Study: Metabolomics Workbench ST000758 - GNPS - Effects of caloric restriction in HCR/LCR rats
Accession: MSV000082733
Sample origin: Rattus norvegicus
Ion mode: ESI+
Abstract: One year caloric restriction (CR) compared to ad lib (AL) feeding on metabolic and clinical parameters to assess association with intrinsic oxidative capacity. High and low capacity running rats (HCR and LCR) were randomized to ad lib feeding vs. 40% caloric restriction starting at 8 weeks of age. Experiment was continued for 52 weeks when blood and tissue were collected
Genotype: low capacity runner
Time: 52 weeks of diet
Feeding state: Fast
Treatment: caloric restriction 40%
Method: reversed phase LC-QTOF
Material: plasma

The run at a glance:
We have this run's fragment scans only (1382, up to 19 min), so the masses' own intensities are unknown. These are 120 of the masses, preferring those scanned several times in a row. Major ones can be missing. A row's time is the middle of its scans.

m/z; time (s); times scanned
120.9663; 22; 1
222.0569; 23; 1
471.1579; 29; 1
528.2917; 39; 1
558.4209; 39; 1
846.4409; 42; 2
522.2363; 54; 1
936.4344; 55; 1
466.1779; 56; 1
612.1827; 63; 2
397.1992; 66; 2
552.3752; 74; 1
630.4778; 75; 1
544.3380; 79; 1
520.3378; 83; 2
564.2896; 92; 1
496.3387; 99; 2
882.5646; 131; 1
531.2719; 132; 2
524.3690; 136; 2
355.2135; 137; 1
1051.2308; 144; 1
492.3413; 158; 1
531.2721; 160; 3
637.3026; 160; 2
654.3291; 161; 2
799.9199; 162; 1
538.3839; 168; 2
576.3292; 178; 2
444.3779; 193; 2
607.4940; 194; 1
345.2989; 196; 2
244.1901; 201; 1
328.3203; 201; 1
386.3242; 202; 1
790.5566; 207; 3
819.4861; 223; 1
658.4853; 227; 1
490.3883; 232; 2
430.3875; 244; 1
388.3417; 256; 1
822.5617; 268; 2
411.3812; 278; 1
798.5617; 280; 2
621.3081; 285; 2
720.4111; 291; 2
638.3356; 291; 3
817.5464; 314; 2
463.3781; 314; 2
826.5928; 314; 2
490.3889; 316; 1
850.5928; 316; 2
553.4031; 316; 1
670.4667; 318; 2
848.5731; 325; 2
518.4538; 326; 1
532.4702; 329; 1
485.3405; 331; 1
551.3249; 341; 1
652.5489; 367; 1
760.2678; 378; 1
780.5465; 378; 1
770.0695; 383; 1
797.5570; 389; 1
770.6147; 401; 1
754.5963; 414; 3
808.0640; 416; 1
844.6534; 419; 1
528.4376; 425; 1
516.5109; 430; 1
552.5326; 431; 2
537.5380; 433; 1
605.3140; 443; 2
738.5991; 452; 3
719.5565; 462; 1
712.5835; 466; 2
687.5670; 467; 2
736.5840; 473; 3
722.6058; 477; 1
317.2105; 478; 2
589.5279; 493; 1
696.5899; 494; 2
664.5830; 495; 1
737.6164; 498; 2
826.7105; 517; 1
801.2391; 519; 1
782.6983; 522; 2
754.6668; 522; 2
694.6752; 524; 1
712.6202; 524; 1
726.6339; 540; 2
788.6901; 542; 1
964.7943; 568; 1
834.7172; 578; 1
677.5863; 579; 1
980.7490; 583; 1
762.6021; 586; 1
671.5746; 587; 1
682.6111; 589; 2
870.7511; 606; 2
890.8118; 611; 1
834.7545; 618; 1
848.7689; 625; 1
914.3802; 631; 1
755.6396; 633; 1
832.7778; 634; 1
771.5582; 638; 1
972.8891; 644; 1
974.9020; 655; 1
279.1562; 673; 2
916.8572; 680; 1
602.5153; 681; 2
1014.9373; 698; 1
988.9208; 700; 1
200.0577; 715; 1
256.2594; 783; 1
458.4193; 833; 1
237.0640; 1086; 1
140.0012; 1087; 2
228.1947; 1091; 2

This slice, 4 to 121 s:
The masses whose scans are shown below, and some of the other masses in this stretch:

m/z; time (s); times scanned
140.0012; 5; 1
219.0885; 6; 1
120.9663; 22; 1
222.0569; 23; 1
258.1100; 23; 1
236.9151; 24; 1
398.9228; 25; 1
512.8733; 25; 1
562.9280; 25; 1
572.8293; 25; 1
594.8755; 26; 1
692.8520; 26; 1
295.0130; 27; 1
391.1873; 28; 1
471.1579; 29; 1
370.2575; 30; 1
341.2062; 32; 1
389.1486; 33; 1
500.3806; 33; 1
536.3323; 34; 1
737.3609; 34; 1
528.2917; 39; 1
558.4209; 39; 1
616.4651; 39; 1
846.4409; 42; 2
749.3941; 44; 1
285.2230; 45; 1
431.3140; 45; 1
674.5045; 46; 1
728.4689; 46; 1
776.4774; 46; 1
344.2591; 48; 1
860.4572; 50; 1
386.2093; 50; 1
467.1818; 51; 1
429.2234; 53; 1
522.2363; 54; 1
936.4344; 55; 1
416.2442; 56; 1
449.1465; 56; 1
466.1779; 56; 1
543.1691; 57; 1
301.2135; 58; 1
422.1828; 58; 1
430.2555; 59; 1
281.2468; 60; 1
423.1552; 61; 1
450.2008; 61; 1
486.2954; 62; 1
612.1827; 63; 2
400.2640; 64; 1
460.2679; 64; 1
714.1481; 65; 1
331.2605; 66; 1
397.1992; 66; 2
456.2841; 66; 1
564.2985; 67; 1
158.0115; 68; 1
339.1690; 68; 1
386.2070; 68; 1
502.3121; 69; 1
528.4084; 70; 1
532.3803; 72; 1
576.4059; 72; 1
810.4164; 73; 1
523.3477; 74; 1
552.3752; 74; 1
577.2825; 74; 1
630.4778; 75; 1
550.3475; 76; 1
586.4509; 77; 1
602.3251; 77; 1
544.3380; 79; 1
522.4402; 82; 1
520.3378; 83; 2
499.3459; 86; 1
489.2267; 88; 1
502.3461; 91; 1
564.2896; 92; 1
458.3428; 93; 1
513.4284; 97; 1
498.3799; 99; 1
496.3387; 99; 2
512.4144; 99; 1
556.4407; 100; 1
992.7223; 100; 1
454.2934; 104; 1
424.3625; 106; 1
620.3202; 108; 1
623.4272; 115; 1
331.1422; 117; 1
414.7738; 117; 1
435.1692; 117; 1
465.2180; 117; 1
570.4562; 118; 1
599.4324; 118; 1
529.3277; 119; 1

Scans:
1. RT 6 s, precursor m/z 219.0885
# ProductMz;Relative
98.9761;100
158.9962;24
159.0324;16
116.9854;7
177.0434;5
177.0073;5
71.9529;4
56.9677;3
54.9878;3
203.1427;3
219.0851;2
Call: Likely metal adduct ion. Estimated probability 0.71.

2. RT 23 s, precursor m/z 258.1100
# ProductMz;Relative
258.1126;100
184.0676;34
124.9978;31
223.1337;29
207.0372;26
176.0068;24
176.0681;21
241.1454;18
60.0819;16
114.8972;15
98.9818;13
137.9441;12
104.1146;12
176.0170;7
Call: Ion formula C8H21NO6P+; adduct and structure open. A better scan would help confirm this. Some main peaks are unassigned, so the spectrum may be mixed.

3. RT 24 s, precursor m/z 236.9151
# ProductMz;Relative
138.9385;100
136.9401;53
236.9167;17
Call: Best ion formula, uncertain: C3H4NaO5P2S+. Estimated probability 0.67.

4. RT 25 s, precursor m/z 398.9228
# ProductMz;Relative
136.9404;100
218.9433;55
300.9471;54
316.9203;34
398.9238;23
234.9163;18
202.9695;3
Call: Likely inorganic or metal-containing ion. Estimated probability 0.80.

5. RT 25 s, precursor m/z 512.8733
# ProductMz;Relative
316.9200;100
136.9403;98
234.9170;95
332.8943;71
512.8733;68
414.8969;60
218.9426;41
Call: Likely inorganic or metal-containing ion. Estimated probability 0.80.

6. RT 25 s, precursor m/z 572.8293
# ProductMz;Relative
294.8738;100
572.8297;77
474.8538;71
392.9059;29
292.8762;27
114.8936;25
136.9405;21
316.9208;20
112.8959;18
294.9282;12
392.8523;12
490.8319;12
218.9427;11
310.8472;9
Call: Likely inorganic or metal-containing ion. Estimated probability 0.80.

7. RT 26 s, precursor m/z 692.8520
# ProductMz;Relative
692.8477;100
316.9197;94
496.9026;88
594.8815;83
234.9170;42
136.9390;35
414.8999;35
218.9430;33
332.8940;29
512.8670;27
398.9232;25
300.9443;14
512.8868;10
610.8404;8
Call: Likely inorganic or metal-containing ion. Estimated probability 0.80.

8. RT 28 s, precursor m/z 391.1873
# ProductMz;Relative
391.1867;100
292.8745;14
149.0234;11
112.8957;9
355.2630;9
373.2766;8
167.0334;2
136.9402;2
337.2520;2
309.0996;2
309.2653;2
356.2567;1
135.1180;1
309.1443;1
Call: Best ion formula, uncertain: C20H32KO5+. Another ion of the same compound would help confirm this.

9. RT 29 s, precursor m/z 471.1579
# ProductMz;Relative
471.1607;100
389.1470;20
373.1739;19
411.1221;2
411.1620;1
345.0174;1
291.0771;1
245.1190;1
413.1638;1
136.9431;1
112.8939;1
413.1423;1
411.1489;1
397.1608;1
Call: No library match. Candidate ion formulas, none certain: C24H27N2O6S+, score 0.10.

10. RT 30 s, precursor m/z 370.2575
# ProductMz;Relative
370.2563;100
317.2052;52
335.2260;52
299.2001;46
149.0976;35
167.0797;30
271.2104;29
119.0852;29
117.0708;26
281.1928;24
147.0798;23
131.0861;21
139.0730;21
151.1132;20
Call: Ion formula C20H36NO5+; adduct and structure open. Estimated probability 1.00.
Assigned peaks: m/z 117.0708 C9H9+; m/z 119.0852 C9H11+; m/z 131.0861 C10H11+; m/z 147.0798 C10H11O+; m/z 149.0976 C10H13O+; m/z 151.1132 C10H15O+; m/z 281.1928 C20H25O+; m/z 299.2001 C20H27O2+; m/z 370.2563 precursor

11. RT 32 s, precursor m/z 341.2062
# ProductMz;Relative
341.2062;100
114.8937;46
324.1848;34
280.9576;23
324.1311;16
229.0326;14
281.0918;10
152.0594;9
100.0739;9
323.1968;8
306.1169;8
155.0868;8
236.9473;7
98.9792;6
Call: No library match. Formula: undetermined. Neutral losses: H2O to 323.1968. Fragments with one fitting formula: 155.0868 C12H11+.

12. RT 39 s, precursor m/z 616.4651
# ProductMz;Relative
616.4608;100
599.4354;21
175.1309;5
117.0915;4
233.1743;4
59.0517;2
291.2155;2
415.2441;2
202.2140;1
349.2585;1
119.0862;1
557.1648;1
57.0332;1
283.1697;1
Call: [M+NH4]+ of C30H62O11, probably PPG (10), CC(O)COC(C)COC(C)COC(C)COC(C)COC(C)COC(C)COC(C)COC(C)COC(C)CO. Estimated probability 0.73. Likely class: Organooxygen compounds.
Assigned peaks: m/z 57.0332 C3H5O+; m/z 117.0915 C6H13O2+; m/z 119.0862 C9H11+; m/z 233.1743 C12H25O4+; m/z 283.1697 C19H23O2+; m/z 291.2155 C15H31O5+; m/z 599.4354 C30H63O11+ loss of NH3; m/z 616.4608 precursor
Ranked candidates for C30H62O11 [M+NH4]+: 0.73 PPG (10), CC(O)COC(C)COC(C)COC(C)COC(C)COC(C)COC(C)COC(C)COC(C)COC(C)CO; 0.07 CC(O)COC(C)COC(C)COC(C)COC(C)COCC(C)OCC(C)OCC(C)OCC(C)OCC(C)O; 0.20 other

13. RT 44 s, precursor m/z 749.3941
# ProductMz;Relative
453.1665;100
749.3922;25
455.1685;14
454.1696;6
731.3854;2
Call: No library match. Candidate ion formulas, none certain: C40H58N2NaO10+, score 0.13.

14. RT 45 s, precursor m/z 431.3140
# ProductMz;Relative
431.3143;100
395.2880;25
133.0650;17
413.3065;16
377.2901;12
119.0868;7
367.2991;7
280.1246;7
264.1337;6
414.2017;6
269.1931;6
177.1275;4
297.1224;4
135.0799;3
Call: Ion formula C27H43O4+; adduct and structure open.

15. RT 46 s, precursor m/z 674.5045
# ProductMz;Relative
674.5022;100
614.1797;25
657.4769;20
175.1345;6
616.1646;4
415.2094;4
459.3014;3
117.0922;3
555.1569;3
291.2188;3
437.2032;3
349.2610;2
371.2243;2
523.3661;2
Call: Best ion formula, uncertain: C33H72NO12+.

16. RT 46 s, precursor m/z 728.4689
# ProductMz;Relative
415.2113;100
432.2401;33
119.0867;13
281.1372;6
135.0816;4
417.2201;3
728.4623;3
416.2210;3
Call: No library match. Candidate ion formulas, none certain: C35H71NO12P+, score 0.15. Fragments with one fitting formula: 119.0867 C9H11+.

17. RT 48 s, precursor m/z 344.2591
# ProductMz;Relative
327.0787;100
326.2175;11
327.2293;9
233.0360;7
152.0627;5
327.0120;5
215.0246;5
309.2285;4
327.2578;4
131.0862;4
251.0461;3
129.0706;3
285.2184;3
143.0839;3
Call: Best ion formula, uncertain: C22H34NO2+. A better scan would help confirm this. Some main peaks are unassigned, so the spectrum may be mixed.

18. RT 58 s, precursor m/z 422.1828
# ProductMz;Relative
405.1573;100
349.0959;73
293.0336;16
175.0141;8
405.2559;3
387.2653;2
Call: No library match. Candidate ion formulas, none certain: C21H29ClN3O4+, score 0.08. Neutral losses: NH3 to 405.1573.

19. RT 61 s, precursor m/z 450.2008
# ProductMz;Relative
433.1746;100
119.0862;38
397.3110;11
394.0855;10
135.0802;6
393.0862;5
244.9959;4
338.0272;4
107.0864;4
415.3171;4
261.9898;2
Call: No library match. Candidate ion formulas, none certain: C23H27F3N3O3+, score 0.24; C23H30F2N3O2S+, score 0.15; C22H29FN3O6+, score 0.14. Neutral losses: NH3 to 433.1746. Fragments with one fitting formula: 119.0862 C9H11+.

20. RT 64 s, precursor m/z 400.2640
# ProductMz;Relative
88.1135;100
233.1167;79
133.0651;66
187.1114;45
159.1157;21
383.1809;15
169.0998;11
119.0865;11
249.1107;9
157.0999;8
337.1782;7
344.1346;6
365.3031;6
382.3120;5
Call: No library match. Formula: undetermined. Fragments with one fitting formula: 119.0865 C9H11+, 88.1135 C5H14N+.

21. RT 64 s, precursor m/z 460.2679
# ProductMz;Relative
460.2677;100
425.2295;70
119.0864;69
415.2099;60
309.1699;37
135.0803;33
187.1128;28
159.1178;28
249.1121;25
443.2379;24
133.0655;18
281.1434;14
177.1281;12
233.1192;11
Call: Ion C26H38NO6+, likely [M+NH4]+ of C26H34O6; structure open. Estimated probability 0.80.
Assigned peaks: m/z 119.0864 C9H11+; m/z 133.0655 C9H9O+; m/z 135.0803 C9H11O+; m/z 159.1178 C12H15+; m/z 177.1281 C12H17O+; m/z 187.1128 C13H15O+; m/z 233.1192 C14H17O3+; m/z 249.1121 C14H17O4+; m/z 309.1699 C17H25O5+ loss of C9H13NO; m/z 415.2099 C24H31O6+ loss of C2H7N; m/z 460.2677 precursor

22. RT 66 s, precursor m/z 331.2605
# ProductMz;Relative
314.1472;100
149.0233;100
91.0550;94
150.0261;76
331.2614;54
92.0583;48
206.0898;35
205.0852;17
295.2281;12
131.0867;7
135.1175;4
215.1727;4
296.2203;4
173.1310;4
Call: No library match. Formula: undetermined. Fragments with one fitting formula: 131.0867 C10H11+, 91.0550 C7H7+. Often a marker: 91.0550 (benzyl or tropylium); isomers are possible.

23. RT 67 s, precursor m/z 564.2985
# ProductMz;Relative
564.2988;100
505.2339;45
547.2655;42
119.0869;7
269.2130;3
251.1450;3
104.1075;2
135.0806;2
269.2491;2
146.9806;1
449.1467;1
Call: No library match. Formula: undetermined. Fragments with one fitting formula: 119.0869 C9H11+, 104.1075 C5H14NO+.

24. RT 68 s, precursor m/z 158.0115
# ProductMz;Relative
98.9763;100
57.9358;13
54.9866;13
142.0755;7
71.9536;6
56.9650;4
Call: Likely inorganic or metal-containing ion. A better scan would help confirm this. Estimated probability 0.59.

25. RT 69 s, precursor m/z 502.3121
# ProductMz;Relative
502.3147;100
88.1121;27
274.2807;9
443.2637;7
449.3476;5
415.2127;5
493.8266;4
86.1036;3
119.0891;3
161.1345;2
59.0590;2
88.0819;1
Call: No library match. Candidate ion formulas, none certain: C22H49NO9P+, score 0.18. Fragments with one fitting formula: 88.1121 C5H14N+.

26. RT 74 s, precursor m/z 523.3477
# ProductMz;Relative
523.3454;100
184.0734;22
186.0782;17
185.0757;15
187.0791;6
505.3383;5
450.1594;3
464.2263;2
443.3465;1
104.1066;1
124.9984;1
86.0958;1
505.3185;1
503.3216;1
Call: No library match. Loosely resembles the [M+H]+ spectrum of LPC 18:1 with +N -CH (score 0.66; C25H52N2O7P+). Formula: undetermined. Neutral losses: H2O to 505.3383. Fragments with one fitting formula: 104.1066 C5H14NO+, 86.0958 C5H12N+.

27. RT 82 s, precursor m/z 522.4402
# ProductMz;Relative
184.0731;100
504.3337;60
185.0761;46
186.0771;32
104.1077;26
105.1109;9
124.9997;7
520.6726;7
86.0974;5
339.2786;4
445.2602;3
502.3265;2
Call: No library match. Formula: undetermined. Fragments with one fitting formula: 104.1077 C5H14NO+, 86.0974 C5H12N+. Often a marker: 104.1077 (choline); isomers are possible.

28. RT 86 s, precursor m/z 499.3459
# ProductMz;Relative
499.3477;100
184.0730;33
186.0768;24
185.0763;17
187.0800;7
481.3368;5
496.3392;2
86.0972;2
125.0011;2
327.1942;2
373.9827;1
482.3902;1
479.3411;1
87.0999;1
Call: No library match. Formula: undetermined. Neutral losses: H2O to 481.3368. Fragments with one fitting formula: 86.0972 C5H12N+.

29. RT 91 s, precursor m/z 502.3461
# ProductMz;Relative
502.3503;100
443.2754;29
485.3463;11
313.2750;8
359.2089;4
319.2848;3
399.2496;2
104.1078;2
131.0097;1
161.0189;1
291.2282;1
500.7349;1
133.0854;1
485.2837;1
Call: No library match. Formula: undetermined. Neutral losses: C3H9N to 443.2754. Fragments with one fitting formula: 104.1078 C5H14NO+.

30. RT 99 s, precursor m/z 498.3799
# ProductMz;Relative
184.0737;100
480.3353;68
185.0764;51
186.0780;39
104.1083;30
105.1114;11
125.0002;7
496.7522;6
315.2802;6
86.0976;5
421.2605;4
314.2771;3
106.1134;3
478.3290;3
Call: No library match. Formula: undetermined. Fragments with one fitting formula: 104.1083 C5H14NO+, 86.0976 C5H12N+. Often a marker: 104.1083 (choline); isomers are possible.

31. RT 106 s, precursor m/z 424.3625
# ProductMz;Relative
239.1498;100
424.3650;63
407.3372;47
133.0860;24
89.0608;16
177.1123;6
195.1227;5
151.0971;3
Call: [M+NH4]+ of C22H46O6; probably Laureth-5, CCCCCCCCCCCCOCCOCCOCCOCCOCCO or a near isomer. Estimated probability 0.78. Likely class: Organooxygen compounds.
Assigned peaks: m/z 195.1227 C8H19O5+; m/z 239.1498 C10H23O6+ loss of C12H27N; m/z 407.3372 C22H47O6+ loss of NH3; m/z 424.3650 precursor

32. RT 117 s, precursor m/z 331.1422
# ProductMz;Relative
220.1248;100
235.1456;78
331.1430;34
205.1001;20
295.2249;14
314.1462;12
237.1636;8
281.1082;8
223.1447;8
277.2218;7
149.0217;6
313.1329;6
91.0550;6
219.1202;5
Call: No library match. Candidate ion formulas, none certain: C13H23N4O4S+, score 0.13. Fragments with one fitting formula: 91.0550 C7H7+.

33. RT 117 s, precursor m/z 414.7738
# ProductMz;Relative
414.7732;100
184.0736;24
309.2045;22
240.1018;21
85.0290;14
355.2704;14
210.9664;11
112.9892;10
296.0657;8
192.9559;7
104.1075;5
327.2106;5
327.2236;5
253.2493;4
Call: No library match. Formula: undetermined. Fragments with one fitting formula: 104.1075 C5H14NO+, 85.0290 C4H5O2+. Often a marker: 104.1075 (choline); isomers are possible.

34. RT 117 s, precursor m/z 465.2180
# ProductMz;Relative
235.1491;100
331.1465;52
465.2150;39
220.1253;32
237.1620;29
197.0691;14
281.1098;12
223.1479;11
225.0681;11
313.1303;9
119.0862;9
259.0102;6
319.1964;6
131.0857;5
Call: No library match. Candidate ion formulas, none certain: C18H33N4O10+, score 0.08. Fragments with one fitting formula: 131.0857 C10H11+, 119.0862 C9H11+.

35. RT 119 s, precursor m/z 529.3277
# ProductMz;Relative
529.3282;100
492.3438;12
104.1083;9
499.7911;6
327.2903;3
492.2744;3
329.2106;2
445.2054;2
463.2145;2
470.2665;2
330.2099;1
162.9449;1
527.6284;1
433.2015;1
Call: Best ion formula, uncertain: C26H51NaO7P+. Another ion of the same compound would help confirm this.

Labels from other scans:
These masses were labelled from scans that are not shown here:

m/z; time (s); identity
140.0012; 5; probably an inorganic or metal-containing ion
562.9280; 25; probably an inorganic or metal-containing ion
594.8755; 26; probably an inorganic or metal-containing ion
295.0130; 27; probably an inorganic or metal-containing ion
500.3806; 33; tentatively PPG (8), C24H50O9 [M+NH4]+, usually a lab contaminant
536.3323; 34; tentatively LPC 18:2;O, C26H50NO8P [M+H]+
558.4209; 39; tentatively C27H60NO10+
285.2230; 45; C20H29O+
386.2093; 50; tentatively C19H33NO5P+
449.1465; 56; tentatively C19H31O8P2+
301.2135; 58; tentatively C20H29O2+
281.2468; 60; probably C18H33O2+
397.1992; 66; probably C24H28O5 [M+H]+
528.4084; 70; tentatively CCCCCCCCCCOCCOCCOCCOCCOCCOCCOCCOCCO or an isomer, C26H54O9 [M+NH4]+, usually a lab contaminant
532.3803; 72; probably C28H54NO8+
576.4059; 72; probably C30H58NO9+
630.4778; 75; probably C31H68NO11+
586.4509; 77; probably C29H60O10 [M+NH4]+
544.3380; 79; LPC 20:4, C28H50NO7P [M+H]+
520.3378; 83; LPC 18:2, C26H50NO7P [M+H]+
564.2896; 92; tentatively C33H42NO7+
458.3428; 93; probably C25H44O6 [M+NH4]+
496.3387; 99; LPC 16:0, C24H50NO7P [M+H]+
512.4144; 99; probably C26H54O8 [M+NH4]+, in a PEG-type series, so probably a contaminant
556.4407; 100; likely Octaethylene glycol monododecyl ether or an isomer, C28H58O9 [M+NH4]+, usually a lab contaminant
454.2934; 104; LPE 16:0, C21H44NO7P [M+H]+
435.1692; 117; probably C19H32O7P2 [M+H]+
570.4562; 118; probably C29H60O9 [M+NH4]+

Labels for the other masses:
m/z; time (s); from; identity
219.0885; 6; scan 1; probably a metal adduct ion
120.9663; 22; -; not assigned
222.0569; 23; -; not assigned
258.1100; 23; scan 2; probably C8H21NO6P+ (the spectrum may be mixed)
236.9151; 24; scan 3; tentatively C3H4NaO5P2S+
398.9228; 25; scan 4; probably an inorganic or metal-containing ion
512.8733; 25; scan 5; probably an inorganic or metal-containing ion
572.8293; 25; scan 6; probably an inorganic or metal-containing ion
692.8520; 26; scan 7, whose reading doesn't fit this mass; not assigned
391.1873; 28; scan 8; tentatively C20H32KO5+
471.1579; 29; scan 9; not assigned
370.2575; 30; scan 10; C20H36NO5+
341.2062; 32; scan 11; not assigned
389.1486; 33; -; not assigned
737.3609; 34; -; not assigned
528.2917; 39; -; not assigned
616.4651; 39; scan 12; likely PPG (10), C30H62O11 [M+NH4]+, usually a lab contaminant
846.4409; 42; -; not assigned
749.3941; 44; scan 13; not assigned
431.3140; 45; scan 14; probably C27H43O4+
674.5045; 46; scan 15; tentatively C33H72NO12+
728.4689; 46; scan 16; not assigned
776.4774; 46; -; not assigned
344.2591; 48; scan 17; tentatively C22H34NO2+ (the spectrum may be mixed)
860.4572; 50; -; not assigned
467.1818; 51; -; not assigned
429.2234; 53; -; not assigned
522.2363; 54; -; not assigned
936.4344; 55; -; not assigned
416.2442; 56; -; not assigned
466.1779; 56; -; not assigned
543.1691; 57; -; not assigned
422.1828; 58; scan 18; not assigned
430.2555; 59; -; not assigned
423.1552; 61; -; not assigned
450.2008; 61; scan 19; not assigned
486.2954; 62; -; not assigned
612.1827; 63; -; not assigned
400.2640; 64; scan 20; not assigned
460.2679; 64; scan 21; probably C26H34O6 [M+NH4]+
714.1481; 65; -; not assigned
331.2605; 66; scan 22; not assigned
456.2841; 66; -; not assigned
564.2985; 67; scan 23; not assigned
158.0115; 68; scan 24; probably an inorganic or metal-containing ion
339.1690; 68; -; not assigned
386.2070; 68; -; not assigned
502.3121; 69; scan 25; not assigned
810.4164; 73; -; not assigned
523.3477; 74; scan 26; not assigned
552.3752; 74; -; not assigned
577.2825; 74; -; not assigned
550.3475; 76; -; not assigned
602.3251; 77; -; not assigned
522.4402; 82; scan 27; not assigned
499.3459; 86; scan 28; not assigned
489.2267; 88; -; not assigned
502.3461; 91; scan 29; not assigned
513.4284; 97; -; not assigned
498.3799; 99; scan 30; not assigned
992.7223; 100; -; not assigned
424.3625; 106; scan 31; likely Laureth-5 or an isomer, C22H46O6 [M+NH4]+, usually a lab contaminant
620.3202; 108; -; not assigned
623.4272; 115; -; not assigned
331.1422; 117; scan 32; not assigned
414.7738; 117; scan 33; not assigned
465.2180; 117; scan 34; not assigned
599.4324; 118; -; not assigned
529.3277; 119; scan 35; tentatively C26H51NaO7P+